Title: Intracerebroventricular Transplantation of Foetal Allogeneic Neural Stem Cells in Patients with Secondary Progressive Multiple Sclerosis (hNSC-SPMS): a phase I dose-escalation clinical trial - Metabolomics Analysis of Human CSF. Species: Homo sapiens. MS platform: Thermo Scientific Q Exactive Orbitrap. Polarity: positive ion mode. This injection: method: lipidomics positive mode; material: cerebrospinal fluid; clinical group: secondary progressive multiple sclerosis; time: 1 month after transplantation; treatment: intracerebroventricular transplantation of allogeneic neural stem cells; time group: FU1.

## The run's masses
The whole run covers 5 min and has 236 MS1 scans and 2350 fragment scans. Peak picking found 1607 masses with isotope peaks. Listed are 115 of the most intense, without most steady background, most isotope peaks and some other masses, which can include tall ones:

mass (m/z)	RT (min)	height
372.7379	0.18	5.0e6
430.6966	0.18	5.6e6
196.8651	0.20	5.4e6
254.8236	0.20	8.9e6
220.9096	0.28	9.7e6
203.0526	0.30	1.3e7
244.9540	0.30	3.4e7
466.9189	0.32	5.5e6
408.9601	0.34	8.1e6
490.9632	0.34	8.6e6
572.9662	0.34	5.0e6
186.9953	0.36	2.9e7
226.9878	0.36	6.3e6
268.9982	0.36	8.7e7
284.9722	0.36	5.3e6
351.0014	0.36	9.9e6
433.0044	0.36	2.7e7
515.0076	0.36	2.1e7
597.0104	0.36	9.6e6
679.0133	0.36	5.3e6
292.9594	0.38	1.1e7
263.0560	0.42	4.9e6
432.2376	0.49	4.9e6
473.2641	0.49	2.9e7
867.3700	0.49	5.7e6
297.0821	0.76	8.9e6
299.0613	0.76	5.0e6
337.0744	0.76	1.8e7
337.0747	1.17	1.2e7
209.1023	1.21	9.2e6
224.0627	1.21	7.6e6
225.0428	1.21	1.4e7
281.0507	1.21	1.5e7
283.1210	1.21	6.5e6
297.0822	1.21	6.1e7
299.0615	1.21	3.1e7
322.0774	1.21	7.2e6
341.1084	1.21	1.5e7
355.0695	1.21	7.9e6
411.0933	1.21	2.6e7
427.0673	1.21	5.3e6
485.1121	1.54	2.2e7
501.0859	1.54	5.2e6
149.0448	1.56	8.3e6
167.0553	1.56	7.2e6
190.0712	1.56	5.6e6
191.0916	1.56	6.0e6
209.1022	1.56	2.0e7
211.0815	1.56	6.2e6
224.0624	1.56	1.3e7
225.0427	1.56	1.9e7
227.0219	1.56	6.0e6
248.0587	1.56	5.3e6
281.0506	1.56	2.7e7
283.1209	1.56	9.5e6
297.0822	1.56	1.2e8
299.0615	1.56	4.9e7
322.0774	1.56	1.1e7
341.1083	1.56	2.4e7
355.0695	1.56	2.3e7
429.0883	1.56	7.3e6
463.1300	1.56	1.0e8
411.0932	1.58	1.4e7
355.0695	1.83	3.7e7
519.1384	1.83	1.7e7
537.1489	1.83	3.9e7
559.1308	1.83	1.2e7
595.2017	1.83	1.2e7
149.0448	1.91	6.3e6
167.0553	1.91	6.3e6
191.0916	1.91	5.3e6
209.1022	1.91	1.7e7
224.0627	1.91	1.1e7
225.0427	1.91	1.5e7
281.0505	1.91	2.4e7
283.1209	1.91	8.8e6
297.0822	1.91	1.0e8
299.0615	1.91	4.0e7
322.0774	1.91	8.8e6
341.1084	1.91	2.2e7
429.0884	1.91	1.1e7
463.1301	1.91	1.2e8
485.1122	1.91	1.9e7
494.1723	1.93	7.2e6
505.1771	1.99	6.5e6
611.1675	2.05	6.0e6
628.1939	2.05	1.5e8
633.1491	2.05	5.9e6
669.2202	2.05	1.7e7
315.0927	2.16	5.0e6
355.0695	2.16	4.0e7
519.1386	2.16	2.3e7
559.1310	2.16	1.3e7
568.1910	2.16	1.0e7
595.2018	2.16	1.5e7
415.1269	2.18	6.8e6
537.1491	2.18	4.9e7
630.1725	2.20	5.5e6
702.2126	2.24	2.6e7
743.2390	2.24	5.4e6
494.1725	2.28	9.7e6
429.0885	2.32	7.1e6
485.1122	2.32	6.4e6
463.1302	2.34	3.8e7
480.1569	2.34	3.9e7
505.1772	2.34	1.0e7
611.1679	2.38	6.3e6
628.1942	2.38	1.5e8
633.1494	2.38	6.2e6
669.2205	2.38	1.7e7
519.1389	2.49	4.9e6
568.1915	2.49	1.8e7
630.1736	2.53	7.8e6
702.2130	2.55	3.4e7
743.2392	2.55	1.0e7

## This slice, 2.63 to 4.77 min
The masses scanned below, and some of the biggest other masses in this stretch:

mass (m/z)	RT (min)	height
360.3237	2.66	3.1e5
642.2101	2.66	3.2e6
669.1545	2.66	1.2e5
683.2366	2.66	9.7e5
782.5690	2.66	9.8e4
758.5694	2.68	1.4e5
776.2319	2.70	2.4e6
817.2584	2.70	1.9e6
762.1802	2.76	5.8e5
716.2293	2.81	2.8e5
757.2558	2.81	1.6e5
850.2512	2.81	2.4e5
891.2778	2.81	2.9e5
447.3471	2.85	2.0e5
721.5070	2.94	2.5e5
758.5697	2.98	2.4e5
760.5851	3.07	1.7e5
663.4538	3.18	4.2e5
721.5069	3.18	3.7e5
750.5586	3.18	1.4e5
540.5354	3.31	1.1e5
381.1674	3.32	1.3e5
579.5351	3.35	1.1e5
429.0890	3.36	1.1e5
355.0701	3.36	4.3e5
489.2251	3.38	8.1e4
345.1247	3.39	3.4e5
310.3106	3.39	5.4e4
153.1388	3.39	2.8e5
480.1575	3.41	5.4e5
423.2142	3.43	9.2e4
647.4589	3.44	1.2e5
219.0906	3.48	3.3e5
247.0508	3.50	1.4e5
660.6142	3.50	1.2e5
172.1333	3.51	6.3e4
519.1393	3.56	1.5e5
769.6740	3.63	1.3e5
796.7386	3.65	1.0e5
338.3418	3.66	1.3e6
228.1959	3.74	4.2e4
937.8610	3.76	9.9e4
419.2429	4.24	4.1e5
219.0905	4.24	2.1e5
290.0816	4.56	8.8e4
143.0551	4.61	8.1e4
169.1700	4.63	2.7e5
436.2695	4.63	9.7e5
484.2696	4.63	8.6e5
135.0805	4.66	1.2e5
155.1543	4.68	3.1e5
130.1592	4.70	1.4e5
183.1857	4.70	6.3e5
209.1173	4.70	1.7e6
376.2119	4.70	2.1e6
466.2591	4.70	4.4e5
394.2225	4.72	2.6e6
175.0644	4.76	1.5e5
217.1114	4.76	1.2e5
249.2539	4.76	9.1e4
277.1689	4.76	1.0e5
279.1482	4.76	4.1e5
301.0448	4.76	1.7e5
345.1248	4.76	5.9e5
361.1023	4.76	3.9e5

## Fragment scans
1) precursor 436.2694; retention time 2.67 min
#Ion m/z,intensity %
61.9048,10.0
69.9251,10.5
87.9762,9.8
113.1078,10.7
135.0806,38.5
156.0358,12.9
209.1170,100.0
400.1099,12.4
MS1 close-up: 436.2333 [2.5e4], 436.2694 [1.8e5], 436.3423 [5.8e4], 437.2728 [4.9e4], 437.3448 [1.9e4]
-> Composition C24H38NO6+; not identified further. This scan alone may not settle the call.

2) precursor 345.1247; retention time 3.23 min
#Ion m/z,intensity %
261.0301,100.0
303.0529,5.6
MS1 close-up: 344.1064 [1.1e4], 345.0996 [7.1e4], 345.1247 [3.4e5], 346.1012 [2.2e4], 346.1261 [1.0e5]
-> Candidate ion formulas, none certain: C21H17N2O3+ 0.12.

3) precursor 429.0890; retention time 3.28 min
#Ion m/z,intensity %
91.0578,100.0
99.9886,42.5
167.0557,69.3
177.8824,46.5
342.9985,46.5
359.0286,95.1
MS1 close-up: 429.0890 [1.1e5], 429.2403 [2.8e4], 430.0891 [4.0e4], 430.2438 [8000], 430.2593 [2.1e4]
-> Reads as siloxane background ion. Confidence 0.95.

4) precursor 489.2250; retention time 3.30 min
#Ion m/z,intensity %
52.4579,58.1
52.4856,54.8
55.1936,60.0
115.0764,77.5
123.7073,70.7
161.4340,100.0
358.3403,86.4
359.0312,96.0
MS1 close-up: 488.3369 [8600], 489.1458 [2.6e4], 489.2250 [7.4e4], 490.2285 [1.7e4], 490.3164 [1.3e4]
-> Composition C28H34NaO6+; not identified further. Another ion of the same compound would help confirm this. Much of the strong signal is not assigned to this ion.

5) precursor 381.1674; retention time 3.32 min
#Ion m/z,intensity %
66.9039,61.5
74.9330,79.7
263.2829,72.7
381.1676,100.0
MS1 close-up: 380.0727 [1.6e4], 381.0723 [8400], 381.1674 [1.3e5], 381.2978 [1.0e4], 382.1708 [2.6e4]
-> Composition C21H26NaO5+; not identified further. Another ion of the same compound would help confirm this. Much of the strong signal is not assigned to this ion.

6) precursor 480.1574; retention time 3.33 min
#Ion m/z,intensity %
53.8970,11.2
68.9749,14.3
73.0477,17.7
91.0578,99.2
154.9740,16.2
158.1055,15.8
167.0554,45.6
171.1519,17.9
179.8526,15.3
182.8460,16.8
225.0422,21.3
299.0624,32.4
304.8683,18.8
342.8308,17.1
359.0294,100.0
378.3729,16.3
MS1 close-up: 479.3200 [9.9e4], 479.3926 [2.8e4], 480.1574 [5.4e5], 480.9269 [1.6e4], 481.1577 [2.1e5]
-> Reads as siloxane background ion. Confidence 0.95.

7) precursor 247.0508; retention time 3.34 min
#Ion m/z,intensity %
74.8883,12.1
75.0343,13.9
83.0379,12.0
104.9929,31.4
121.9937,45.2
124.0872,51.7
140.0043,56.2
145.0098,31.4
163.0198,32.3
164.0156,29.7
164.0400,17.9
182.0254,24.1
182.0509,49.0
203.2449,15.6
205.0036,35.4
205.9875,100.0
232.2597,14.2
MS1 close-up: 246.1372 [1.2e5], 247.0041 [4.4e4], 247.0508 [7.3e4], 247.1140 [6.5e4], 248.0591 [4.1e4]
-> Neutral losses: C3H6 to 205.0036. The spectrum may be mixed.

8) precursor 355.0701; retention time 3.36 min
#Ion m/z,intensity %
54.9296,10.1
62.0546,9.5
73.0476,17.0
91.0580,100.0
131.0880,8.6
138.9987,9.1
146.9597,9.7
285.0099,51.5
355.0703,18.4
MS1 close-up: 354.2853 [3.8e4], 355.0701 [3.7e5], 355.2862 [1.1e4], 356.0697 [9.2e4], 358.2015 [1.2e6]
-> Reads as siloxane background ion. Confidence 0.95.

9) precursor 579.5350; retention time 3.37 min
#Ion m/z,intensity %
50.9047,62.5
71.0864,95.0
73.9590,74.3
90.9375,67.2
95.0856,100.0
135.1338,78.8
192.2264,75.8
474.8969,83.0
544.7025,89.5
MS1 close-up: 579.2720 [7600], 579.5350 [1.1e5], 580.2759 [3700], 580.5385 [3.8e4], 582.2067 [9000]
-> Ion formula probably C37H71O4+.

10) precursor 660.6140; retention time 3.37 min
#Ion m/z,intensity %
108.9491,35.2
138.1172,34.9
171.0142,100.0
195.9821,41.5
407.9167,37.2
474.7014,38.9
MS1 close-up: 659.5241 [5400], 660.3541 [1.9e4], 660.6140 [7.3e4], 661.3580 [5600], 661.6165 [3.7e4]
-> Reads as inorganic or metal-containing ion. Confidence 0.65.

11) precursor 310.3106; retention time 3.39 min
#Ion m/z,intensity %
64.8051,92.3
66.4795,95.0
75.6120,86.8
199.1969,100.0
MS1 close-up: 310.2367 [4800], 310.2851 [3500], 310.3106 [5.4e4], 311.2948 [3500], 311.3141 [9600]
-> Ion formula probably C20H40NO+. This scan alone may not settle the call. Much of the strong signal is not assigned to this ion.

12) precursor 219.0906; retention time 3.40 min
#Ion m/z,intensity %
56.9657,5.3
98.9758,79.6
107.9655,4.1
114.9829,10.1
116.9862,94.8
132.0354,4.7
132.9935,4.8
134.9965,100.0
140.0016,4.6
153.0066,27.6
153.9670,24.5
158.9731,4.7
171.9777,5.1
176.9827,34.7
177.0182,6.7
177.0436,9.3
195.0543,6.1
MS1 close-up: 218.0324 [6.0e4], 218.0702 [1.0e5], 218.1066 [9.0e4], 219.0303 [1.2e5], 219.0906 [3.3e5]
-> Probably not a sample metabolite as such: calcium adduct ion, CaC8H19O4+. Confidence 0.91.

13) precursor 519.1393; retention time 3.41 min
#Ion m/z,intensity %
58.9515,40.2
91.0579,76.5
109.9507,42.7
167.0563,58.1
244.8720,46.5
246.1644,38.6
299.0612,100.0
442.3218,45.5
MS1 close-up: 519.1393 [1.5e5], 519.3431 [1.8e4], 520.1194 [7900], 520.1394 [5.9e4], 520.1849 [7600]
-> Reads as siloxane background ion. This scan alone may not settle the call. Confidence 0.93.

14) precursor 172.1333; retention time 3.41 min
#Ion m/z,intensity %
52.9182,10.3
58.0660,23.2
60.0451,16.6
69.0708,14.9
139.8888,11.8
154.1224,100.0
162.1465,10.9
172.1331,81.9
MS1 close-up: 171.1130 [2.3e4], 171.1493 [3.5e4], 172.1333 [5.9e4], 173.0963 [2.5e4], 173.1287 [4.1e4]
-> Likely formula C9H17NO2 ([M+H]+, ion C9H18NO2+). This scan alone may not settle the call. Confidence 0.73.
Peak assignments: 58.0660 = C3H8N+; 60.0451 = C2H6NO+; 69.0708 = C5H9+; 154.1224 = C9H16NO+ loss of H2O; 172.1331 = C9H18NO2+ (precursor)

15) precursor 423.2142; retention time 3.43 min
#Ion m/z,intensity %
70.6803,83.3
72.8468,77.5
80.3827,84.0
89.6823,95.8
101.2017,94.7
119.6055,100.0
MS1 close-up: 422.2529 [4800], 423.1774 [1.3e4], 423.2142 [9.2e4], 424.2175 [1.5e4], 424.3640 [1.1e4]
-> Composition C24H32NaO5+; not identified further. Another ion of the same compound would help confirm this. Much of the strong signal is not assigned to this ion.

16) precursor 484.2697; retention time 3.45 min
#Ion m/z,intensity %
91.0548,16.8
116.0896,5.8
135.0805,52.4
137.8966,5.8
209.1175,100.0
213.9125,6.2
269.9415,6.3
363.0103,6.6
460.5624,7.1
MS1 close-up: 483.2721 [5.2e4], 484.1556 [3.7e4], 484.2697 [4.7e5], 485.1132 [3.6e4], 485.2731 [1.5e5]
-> Likely formula C28H34O6 ([M+NH4]+, ion C28H38NO6+). Confidence 0.97. Class: Benzene and substituted derivatives.
Peak assignments: 91.0548 = C7H7+; 135.0805 = C9H11O+; 209.1175 = C12H17O3+
Possible structures for C28H34O6 [M+NH4]+ (probability): CC(C)(c1ccc(OCC(O)CO)cc1)c1ccc(OCC(O)COCc2ccccc2)cc1 (in silico), p=22%; other, p=78%

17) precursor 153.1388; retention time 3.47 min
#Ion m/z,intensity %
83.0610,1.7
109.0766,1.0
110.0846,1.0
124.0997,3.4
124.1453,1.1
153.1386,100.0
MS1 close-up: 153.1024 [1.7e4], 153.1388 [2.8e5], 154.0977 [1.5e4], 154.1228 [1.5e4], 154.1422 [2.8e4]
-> Composition C9H17N2+; not identified further. Confidence 0.97.
Peak assignments: 83.0610 = C4H7N2+ loss of C5H10; 109.0766 = C6H9N2+ loss of C3H8; 153.1386 = C9H17N2+ (precursor)

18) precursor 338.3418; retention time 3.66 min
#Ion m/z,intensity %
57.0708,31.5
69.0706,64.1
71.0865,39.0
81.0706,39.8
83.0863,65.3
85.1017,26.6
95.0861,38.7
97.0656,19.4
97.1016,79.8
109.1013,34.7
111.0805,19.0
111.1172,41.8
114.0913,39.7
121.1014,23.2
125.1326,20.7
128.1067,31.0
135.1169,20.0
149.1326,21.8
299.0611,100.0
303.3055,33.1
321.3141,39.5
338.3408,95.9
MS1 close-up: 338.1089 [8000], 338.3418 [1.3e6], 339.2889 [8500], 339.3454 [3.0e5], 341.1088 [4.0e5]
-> Neutral losses: H2O + NH3 to 303.3055.

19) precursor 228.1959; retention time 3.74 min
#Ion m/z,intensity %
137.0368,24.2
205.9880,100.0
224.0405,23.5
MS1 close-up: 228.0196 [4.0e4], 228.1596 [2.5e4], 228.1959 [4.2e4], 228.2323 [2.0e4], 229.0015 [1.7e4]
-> Composition C13H26NO2+; not identified further. Much of the strong signal is not assigned to this ion. The spectrum may be mixed.

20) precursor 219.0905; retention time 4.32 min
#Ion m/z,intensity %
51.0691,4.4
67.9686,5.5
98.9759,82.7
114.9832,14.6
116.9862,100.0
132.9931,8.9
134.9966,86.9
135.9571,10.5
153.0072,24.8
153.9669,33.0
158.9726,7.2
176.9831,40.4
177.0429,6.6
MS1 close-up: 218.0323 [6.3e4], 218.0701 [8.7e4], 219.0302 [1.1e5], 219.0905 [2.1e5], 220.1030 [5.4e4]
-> Probably not a sample metabolite as such: calcium adduct ion, CaC8H19O4+. Confidence 0.91. The spectrum may be mixed.

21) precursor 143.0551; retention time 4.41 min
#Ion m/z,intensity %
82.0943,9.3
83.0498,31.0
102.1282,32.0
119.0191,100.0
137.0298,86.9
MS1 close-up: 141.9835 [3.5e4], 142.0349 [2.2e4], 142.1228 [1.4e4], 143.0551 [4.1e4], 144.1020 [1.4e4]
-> Probably not a sample metabolite as such: magnesium adduct ion, MgC5H11O3+. Confidence 0.75.

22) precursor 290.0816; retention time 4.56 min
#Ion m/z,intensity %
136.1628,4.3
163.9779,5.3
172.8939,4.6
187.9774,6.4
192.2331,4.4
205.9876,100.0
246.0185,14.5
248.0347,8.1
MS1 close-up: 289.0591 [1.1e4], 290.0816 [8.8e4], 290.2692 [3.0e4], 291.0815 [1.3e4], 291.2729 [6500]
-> Unknown.

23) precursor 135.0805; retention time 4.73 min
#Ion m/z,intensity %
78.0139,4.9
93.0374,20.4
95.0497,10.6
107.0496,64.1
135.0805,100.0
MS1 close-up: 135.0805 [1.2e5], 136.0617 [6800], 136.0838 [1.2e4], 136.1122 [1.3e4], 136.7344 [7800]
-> Composition C9H11O+; not identified further. May be an in-source fragment. Confidence 1.00.
Peak assignments: 95.0497 = C6H7O+ loss of C3H4; 107.0496 = C7H7O+ loss of C2H4; 135.0805 = C9H11O+ (precursor)

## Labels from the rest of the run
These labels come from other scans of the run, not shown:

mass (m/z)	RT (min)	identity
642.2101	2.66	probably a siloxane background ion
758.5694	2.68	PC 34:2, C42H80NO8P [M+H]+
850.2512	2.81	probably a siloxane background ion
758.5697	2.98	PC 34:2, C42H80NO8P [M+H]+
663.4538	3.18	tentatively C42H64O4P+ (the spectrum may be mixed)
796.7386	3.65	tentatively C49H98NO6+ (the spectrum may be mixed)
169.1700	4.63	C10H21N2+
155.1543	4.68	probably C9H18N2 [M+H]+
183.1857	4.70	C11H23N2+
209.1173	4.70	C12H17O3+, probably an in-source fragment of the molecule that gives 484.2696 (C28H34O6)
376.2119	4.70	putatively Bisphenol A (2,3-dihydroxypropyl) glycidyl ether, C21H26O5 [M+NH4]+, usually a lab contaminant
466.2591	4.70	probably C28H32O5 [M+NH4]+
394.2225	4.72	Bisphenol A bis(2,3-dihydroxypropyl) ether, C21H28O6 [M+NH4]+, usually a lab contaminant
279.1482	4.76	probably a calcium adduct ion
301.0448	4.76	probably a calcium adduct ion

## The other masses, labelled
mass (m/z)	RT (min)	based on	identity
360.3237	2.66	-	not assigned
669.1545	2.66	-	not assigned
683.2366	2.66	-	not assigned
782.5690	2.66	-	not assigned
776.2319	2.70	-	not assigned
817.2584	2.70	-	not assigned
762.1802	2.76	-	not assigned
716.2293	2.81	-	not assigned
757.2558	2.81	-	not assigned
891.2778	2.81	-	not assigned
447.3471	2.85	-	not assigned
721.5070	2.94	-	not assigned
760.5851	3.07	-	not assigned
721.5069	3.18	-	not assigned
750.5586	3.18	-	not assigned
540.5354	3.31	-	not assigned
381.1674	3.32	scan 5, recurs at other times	probably C21H26NaO5+ (the spectrum may be mixed) (perhaps background, or a peak's tail)
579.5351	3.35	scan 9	tentatively C37H71O4+
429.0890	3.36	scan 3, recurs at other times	probably a siloxane background ion (perhaps background, or a peak's tail)
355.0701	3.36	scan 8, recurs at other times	probably a siloxane background ion (perhaps background, or a peak's tail)
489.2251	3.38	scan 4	probably C28H34NaO6+ (the spectrum may be mixed)
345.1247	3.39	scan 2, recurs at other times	not assigned (perhaps background, or a peak's tail)
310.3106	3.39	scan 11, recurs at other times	tentatively C20H40NO+ (the spectrum may be mixed) (perhaps background, or a peak's tail)
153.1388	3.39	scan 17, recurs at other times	C9H17N2+ (perhaps background, or a peak's tail)
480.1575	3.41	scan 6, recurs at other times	probably a siloxane background ion (perhaps background, or a peak's tail)
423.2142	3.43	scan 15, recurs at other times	probably C24H32NaO5+ (the spectrum may be mixed) (perhaps background, or a peak's tail)
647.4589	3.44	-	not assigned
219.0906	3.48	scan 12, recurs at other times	probably a calcium adduct ion (perhaps background, or a peak's tail)
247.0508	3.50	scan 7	not assigned
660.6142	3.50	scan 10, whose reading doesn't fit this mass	not assigned
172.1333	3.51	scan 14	probably C9H17NO2 [M+H]+
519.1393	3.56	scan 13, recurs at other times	probably a siloxane background ion (perhaps background, or a peak's tail)
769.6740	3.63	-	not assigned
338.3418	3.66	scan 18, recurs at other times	not assigned (perhaps background, or a peak's tail)
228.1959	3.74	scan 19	probably C13H26NO2+ (the spectrum may be mixed)
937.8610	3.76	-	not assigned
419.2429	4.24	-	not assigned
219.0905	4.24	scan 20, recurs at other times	probably a calcium adduct ion (perhaps background, or a peak's tail)
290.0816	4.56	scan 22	not assigned
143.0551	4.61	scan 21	probably a magnesium adduct ion
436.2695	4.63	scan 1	probably C24H38NO6+
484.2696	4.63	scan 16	probably C28H34O6 [M+NH4]+
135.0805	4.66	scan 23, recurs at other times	C9H11O+ (perhaps background, or a peak's tail)
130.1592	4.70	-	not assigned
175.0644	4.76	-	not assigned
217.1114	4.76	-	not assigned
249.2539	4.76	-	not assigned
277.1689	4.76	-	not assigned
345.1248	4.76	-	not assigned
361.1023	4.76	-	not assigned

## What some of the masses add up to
- At 4.63 min, 2 masses probably come from one molecule, C28H34O6: 484.2696 [M+NH4]+ and 209.1173 fragment.